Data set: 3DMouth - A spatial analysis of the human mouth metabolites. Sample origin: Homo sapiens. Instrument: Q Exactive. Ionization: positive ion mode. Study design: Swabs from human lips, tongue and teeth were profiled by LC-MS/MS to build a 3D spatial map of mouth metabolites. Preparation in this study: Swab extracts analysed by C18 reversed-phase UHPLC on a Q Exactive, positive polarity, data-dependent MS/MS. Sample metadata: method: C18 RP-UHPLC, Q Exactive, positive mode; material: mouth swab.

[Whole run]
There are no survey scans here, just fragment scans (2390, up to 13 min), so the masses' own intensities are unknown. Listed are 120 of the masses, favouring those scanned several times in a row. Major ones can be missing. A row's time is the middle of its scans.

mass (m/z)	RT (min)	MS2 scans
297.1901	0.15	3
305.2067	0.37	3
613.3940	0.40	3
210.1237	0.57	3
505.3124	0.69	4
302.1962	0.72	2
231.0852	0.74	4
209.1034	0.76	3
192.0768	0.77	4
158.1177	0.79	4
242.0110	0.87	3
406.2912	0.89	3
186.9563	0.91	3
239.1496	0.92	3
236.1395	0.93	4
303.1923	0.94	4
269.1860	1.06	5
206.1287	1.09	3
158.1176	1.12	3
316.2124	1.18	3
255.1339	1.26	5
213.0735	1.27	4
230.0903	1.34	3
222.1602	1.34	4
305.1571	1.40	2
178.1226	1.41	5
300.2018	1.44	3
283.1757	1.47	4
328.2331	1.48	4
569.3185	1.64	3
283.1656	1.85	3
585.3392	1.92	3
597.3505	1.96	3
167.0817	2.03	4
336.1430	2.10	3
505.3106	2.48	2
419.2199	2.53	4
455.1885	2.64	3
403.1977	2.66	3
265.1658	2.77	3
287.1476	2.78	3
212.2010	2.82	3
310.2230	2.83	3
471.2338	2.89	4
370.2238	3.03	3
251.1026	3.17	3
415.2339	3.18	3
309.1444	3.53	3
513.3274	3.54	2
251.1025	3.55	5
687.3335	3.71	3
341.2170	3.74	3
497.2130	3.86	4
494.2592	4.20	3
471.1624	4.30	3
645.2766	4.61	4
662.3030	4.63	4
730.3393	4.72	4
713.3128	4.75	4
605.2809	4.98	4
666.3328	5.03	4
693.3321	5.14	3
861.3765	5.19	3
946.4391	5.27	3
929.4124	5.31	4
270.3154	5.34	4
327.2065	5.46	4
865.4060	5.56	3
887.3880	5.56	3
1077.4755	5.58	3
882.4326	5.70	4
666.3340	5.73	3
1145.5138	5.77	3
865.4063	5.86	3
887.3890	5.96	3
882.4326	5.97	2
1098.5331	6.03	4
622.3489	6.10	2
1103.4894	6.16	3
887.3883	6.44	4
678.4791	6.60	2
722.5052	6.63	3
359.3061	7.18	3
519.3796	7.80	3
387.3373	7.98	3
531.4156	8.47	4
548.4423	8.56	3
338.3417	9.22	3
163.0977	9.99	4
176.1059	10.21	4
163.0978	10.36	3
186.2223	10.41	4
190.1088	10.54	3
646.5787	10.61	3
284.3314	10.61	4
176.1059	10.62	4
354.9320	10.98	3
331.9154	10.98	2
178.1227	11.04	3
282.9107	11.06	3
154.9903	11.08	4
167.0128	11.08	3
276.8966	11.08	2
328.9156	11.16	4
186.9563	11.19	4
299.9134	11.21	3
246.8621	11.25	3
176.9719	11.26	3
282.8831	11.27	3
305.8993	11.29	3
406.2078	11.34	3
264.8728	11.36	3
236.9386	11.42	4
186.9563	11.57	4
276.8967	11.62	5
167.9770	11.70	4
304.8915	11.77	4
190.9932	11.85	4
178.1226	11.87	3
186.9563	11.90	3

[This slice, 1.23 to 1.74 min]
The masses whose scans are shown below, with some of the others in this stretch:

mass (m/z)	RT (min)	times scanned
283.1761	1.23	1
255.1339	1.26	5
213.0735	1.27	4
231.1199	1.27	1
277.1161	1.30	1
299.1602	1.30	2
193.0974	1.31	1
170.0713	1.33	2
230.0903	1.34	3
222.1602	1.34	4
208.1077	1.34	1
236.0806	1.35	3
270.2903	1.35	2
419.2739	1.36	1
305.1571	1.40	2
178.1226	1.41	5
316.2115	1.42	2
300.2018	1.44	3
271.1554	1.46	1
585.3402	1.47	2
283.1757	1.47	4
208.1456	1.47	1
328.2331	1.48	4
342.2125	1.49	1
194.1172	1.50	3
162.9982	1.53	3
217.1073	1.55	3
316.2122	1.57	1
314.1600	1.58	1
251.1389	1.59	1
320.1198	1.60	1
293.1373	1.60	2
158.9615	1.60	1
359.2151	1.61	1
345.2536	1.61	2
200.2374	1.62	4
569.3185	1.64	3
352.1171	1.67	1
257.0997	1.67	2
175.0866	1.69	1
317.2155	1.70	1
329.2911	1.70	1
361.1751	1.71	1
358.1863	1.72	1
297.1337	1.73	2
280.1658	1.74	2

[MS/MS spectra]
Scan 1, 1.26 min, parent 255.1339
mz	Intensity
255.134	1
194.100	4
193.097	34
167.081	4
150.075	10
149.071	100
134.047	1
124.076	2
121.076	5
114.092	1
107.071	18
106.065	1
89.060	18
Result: Tentatively Cc1ccc(NC(=O)OCCOCCO)cc1N or a related isomer (C12H18N2O4, [M+H]+). Likely class: Benzene and substituted derivatives.
Possible structures for C12H18N2O4 [M+H]+ (probability):
  Cc1ccc(NC(=O)OCCOCCO)cc1N: 39%
  Cc1ccc(N)cc1NC(=O)OCCOCCO: 21%
  Cc1c(N)cccc1NC(=O)OCCOCCO: 15%
  none of these: 25%
Assigned peaks:
  89.060: C4H9O2+
  107.071: C4H11O3+
  121.076: C7H9N2+
  149.071: C8H9N2O+
  167.081: C8H11N2O2+ (loss of C4H8O2)
  193.097: C10H13N2O2+ (loss of C2H6O2)
  255.134: C12H19N2O4+ precursor

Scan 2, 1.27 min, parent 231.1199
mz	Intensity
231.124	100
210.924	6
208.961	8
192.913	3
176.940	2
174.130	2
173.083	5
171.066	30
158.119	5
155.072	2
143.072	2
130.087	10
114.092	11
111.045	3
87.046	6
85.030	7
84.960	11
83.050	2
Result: No confident match or formula.

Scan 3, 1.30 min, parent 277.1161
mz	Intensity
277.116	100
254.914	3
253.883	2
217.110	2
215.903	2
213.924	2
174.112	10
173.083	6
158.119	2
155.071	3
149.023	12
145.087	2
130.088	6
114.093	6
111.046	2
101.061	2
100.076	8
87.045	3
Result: Elutes with scan 1, and together they fit one molecule, C12H18N2O4, as [M+H]+ there and [M+Na]+ here. Tentatively Cc1ccc(NC(=O)OCCOCCO)cc1N or a related isomer (C12H18N2O4, [M+Na]+). Likely class: Benzene and substituted derivatives. Another ion of the same compound would help confirm this.
Assigned peaks:
  87.045: C4H7O2+
  100.076: C5H10NO+
  101.061: C5H9O2+
  114.093: C6H12NO+
  145.087: C7H13O3+
  149.023: C8H5O3+
  174.112: C8H16NO3+
  277.116: C12H18N2NaO4+ precursor

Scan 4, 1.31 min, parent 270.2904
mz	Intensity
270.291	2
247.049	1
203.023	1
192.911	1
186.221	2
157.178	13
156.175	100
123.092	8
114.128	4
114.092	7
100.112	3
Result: Best ion formula, uncertain: C16H36N3+.
Assigned peaks:
  156.175: C10H22N+
  270.291: C16H36N3+ precursor

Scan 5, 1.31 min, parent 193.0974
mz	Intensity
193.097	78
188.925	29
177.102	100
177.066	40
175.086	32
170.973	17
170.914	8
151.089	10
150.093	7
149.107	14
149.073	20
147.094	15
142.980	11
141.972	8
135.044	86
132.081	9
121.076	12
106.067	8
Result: Ion formula C10H13N2O2+; adduct and structure open.

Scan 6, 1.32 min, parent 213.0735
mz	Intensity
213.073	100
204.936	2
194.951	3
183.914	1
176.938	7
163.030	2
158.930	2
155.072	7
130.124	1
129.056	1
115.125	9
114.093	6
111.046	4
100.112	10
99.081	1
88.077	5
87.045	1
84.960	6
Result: By mass alone: 129.056 C6H9O3+, 99.081 C6H11O+, 87.045 C4H7O2+.

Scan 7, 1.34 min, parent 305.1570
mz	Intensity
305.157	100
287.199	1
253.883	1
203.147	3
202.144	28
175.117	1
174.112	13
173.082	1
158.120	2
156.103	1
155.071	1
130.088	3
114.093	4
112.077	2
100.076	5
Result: Best ion formula, uncertain: C12H26NaO7+. This scan alone may not settle the call.

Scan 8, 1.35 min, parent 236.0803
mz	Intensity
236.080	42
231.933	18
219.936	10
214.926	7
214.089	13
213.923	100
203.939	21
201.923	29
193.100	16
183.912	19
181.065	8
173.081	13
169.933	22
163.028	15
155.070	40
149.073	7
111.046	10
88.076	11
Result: By mass alone: 88.076 C4H10NO+.

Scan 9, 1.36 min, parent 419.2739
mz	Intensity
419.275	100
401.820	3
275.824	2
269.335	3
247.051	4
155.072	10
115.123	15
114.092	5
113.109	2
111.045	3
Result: By mass alone: 115.123 C6H15N2+, 114.092 C6H12NO+, 111.045 C6H7O2+.

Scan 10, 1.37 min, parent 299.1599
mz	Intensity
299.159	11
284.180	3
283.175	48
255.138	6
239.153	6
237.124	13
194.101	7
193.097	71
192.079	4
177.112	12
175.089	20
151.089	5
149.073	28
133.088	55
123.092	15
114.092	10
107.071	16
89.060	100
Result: Best ion formula, uncertain: C14H23N2O5+. This scan alone may not settle the call.
Assigned peaks:
  89.060: C4H9O2+
  107.071: C4H11O3+
  114.092: C6H12NO+
  123.092: C7H11N2+
  177.112: C8H17O4+
  193.097: C10H13N2O2+
  237.124: C12H17N2O3+ (loss of C2H6O2)
  299.159: C14H23N2O5+ precursor

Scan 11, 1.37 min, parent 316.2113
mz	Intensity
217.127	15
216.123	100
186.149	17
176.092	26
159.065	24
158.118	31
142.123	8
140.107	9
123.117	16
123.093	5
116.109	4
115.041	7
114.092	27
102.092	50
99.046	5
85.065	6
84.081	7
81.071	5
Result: Formula candidates: C16H30NO5+ 0.64. The first would be C16H29NO5 as [M+H]+. Under C16H30NO5+: assigned ions: 216.123 C10H18NO4+, 186.149 C10H20NO2+, 176.092 C7H14NO4+, 159.065 C7H11O4+, 158.118 C8H16NO2+, 142.123 C8H16NO+, 140.107 C8H14NO+, 123.117 C9H15+, 114.092 C6H12NO+, 102.092 C5H12NO+, 85.065 C5H9O+, 84.081 C5H10N+.

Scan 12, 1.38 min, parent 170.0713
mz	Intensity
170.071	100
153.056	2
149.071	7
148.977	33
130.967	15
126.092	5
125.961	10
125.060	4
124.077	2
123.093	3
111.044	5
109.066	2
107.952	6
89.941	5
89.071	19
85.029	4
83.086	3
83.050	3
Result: By mass alone: 89.071 C3H9N2O+.

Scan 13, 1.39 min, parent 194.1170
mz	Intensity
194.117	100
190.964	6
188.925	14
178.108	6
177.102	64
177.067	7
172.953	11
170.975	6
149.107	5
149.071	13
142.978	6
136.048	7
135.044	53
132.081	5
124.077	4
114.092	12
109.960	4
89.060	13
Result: Ion formula C11H16NO2+; adduct and structure open.

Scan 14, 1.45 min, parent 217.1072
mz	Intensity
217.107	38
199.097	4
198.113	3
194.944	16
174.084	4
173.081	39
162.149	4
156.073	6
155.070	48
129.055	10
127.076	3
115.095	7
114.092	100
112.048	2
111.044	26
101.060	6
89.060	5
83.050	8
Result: Best ion formula, uncertain: C10H17O5+. Likely class: Carboxylic acids and derivatives.
Assigned peaks:
  83.050: C5H7O+
  89.060: C4H9O2+
  101.060: C5H9O2+
  111.044: C6H7O2+
  129.055: C6H9O3+ (loss of C4H8O2)
  199.097: C10H15O4+ (loss of H2O)
  217.107: C10H17O5+ precursor

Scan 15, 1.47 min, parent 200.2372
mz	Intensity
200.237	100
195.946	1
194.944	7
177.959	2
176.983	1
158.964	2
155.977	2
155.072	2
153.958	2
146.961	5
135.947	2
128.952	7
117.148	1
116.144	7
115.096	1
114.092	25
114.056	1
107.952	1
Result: Best ion formula, uncertain: C13H30N+. This scan alone may not settle the call.

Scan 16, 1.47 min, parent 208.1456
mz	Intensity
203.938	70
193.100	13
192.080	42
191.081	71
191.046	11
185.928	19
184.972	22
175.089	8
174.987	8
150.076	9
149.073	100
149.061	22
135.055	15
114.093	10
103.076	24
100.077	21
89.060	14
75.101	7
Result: Neutral losses: C3H9N to 149.073.

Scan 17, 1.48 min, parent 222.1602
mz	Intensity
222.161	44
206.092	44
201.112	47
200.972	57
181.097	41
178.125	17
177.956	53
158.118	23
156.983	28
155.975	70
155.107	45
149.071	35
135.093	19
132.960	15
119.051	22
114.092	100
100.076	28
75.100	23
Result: C12H20N3O+; most likely C12H19N3O as [M+H]+. No structure assigned. Some main peaks are unassigned, so the spectrum may be mixed.

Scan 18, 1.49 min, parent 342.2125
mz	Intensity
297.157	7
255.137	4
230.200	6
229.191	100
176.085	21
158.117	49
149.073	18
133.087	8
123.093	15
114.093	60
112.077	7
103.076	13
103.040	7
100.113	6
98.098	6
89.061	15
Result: By mass alone: 123.093 C7H11N2+, 112.077 C6H10NO+, 103.076 C5H11O2+, 100.113 C6H14N+, 98.098 C6H12N+.

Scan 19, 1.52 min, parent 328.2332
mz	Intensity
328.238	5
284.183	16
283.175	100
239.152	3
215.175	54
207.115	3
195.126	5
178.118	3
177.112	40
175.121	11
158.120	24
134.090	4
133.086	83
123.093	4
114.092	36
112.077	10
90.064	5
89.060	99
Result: Best ion formula, uncertain: C14H34NO7+. Likely class: Organooxygen compounds. This scan alone may not settle the call.
Assigned peaks:
  89.060: C4H9O2+
  133.086: C6H13O3+
  177.112: C8H17O4+
  283.175: C12H27O7+ (loss of C2H7N)

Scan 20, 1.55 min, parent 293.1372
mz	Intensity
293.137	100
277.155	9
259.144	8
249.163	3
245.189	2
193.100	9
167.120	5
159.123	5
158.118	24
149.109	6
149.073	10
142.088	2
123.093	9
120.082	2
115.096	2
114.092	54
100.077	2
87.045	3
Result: C15H18N4NaO+; most likely C15H18N4O as [M+Na]+. No structure assigned. Another ion of the same compound would help confirm this.
Assigned peaks:
  114.092: C6H12NO+
  293.137: C15H18N4NaO+ precursor

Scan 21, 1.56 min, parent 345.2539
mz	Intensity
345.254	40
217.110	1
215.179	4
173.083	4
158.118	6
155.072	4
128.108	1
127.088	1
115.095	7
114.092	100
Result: Best ion formula, uncertain: C21H33N2O2+.
Assigned peaks:
  114.092: C6H12NO+
  158.118: C8H16NO2+
  345.254: C21H33N2O2+ precursor

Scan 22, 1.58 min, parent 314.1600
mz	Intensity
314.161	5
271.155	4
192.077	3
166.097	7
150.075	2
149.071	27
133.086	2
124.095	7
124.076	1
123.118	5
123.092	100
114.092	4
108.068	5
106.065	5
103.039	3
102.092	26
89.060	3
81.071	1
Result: Best ion formula, uncertain: C15H24NO6+. This spectrum alone may not be enough to confirm it. Some main peaks are unassigned, so the spectrum may be mixed.

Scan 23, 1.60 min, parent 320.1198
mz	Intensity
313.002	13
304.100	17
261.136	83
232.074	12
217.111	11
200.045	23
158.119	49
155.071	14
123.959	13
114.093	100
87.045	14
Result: By mass alone: 158.119 C8H16NO2+, 87.045 C4H7O2+.

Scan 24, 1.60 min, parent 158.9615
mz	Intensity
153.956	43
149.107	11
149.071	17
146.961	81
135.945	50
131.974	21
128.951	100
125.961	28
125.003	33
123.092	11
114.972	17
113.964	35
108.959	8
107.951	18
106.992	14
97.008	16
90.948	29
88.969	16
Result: Reads as salt cluster ion.

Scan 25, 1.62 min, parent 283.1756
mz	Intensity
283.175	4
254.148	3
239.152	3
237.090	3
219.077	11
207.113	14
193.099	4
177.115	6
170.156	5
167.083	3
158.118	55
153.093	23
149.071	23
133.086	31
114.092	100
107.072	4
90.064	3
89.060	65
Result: Best ion formula, uncertain: C12H27O7+. Some main peaks are unassigned, so the spectrum may be mixed.

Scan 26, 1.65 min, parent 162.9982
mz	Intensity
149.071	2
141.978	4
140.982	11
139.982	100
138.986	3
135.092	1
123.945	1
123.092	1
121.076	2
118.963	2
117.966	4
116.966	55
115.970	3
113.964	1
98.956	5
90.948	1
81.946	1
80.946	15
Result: Reads as inorganic or metal-containing ion.

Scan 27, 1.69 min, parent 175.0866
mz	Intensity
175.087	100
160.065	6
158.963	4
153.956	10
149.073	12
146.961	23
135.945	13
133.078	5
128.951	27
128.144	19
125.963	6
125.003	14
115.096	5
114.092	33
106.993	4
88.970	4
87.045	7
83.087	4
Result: Best ion formula, uncertain: C10H11N2O+. This spectrum alone may not be enough to confirm it.

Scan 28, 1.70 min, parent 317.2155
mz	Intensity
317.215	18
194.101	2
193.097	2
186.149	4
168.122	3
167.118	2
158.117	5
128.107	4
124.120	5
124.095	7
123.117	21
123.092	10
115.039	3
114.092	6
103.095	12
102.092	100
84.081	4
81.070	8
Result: C16H30NO5+; most likely C16H29NO5 as [M+H]+. No structure assigned. The selected precursor is its M+1 isotope peak.

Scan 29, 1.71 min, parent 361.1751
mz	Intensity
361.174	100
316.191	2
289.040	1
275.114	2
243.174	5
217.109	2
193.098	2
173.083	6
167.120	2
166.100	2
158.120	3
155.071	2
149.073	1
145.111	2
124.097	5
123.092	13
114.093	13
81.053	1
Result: C17H26N2NaO5+; most likely C17H26N2O5 as [M+Na]+. No structure assigned. Another ion of the same compound would help confirm this.
Assigned peaks:
  123.092: C7H11N2+
  166.100: C10H14O2+•
  217.109: C10H17O5+
  243.174: C15H24NaO+
  361.174: C17H26N2NaO5+ precursor

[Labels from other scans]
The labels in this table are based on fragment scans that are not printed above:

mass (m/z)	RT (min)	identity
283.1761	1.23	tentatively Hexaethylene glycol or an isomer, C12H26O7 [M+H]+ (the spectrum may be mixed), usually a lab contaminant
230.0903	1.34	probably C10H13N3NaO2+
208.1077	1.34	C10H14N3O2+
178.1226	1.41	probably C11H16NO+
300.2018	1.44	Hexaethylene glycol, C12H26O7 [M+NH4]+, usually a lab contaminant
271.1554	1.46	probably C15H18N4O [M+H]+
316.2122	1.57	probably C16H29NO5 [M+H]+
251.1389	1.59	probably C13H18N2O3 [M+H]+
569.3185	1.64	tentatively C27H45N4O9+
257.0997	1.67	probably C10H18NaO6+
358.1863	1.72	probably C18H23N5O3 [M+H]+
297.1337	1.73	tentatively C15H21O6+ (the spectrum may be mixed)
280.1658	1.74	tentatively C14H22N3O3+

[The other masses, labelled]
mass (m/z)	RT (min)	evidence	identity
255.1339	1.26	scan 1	tentatively Cc1ccc(NC(=O)OCCOCCO)cc1N or an isomer, C12H18N2O4 [M+H]+
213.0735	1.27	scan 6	unassigned
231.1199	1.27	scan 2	unassigned
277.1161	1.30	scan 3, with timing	probably [M+Na]+ of the molecule that gives 255.1339 (tentatively Cc1ccc(NC(=O)OCCOCCO)cc1N or an isomer)
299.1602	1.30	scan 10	tentatively C14H23N2O5+
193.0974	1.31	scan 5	probably C10H13N2O2+
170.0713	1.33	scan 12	unassigned
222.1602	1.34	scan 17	probably C12H19N3O [M+H]+ (the spectrum may be mixed)
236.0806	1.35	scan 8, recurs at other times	unassigned (perhaps background, or a peak's tail)
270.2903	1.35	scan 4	tentatively C16H36N3+
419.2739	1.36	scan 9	unassigned
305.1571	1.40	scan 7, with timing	probably [M+Na]+ of the molecule that gives 300.2018 (Hexaethylene glycol), usually a lab contaminant
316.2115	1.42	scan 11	unassigned
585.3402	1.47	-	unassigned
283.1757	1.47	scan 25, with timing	probably [M+H]+ of the molecule that gives 300.2018 (Hexaethylene glycol), usually a lab contaminant
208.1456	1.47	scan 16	unassigned
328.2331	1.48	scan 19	tentatively C14H34NO7+
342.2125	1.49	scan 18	unassigned
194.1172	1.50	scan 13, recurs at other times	probably C11H16NO2+ (perhaps background, or a peak's tail)
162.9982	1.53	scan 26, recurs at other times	probably an inorganic or metal-containing ion (perhaps background, or a peak's tail)
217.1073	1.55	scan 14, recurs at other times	tentatively C10H17O5+ (perhaps background, or a peak's tail)
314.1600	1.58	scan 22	tentatively C15H24NO6+ (the spectrum may be mixed)
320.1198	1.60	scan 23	unassigned
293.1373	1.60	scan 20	probably C15H18N4O [M+Na]+
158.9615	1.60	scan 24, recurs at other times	probably a salt cluster ion (perhaps background, or a peak's tail)
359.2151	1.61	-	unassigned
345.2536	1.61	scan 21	tentatively C21H33N2O2+
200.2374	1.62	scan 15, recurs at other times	tentatively C13H30N+ (perhaps background, or a peak's tail)
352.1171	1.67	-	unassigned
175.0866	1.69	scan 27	tentatively C10H11N2O+
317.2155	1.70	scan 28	perhaps an isotope peak of C16H30NO5+
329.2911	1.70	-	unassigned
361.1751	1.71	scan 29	probably C17H26N2O5 [M+Na]+

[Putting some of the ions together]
- At 1.26 min, 2 masses probably come from one molecule, tentatively Cc1ccc(NC(=O)OCCOCCO)cc1N or an isomer (C12H18N2O4): 255.1339 [M+H]+ and 277.1161 [M+Na]+.
- At 1.44 min, 3 masses probably come from one molecule, Hexaethylene glycol (C12H26O7), usually a lab contaminant: 300.2018 [M+NH4]+, 283.1757 [M+H]+ and 305.1571 [M+Na]+.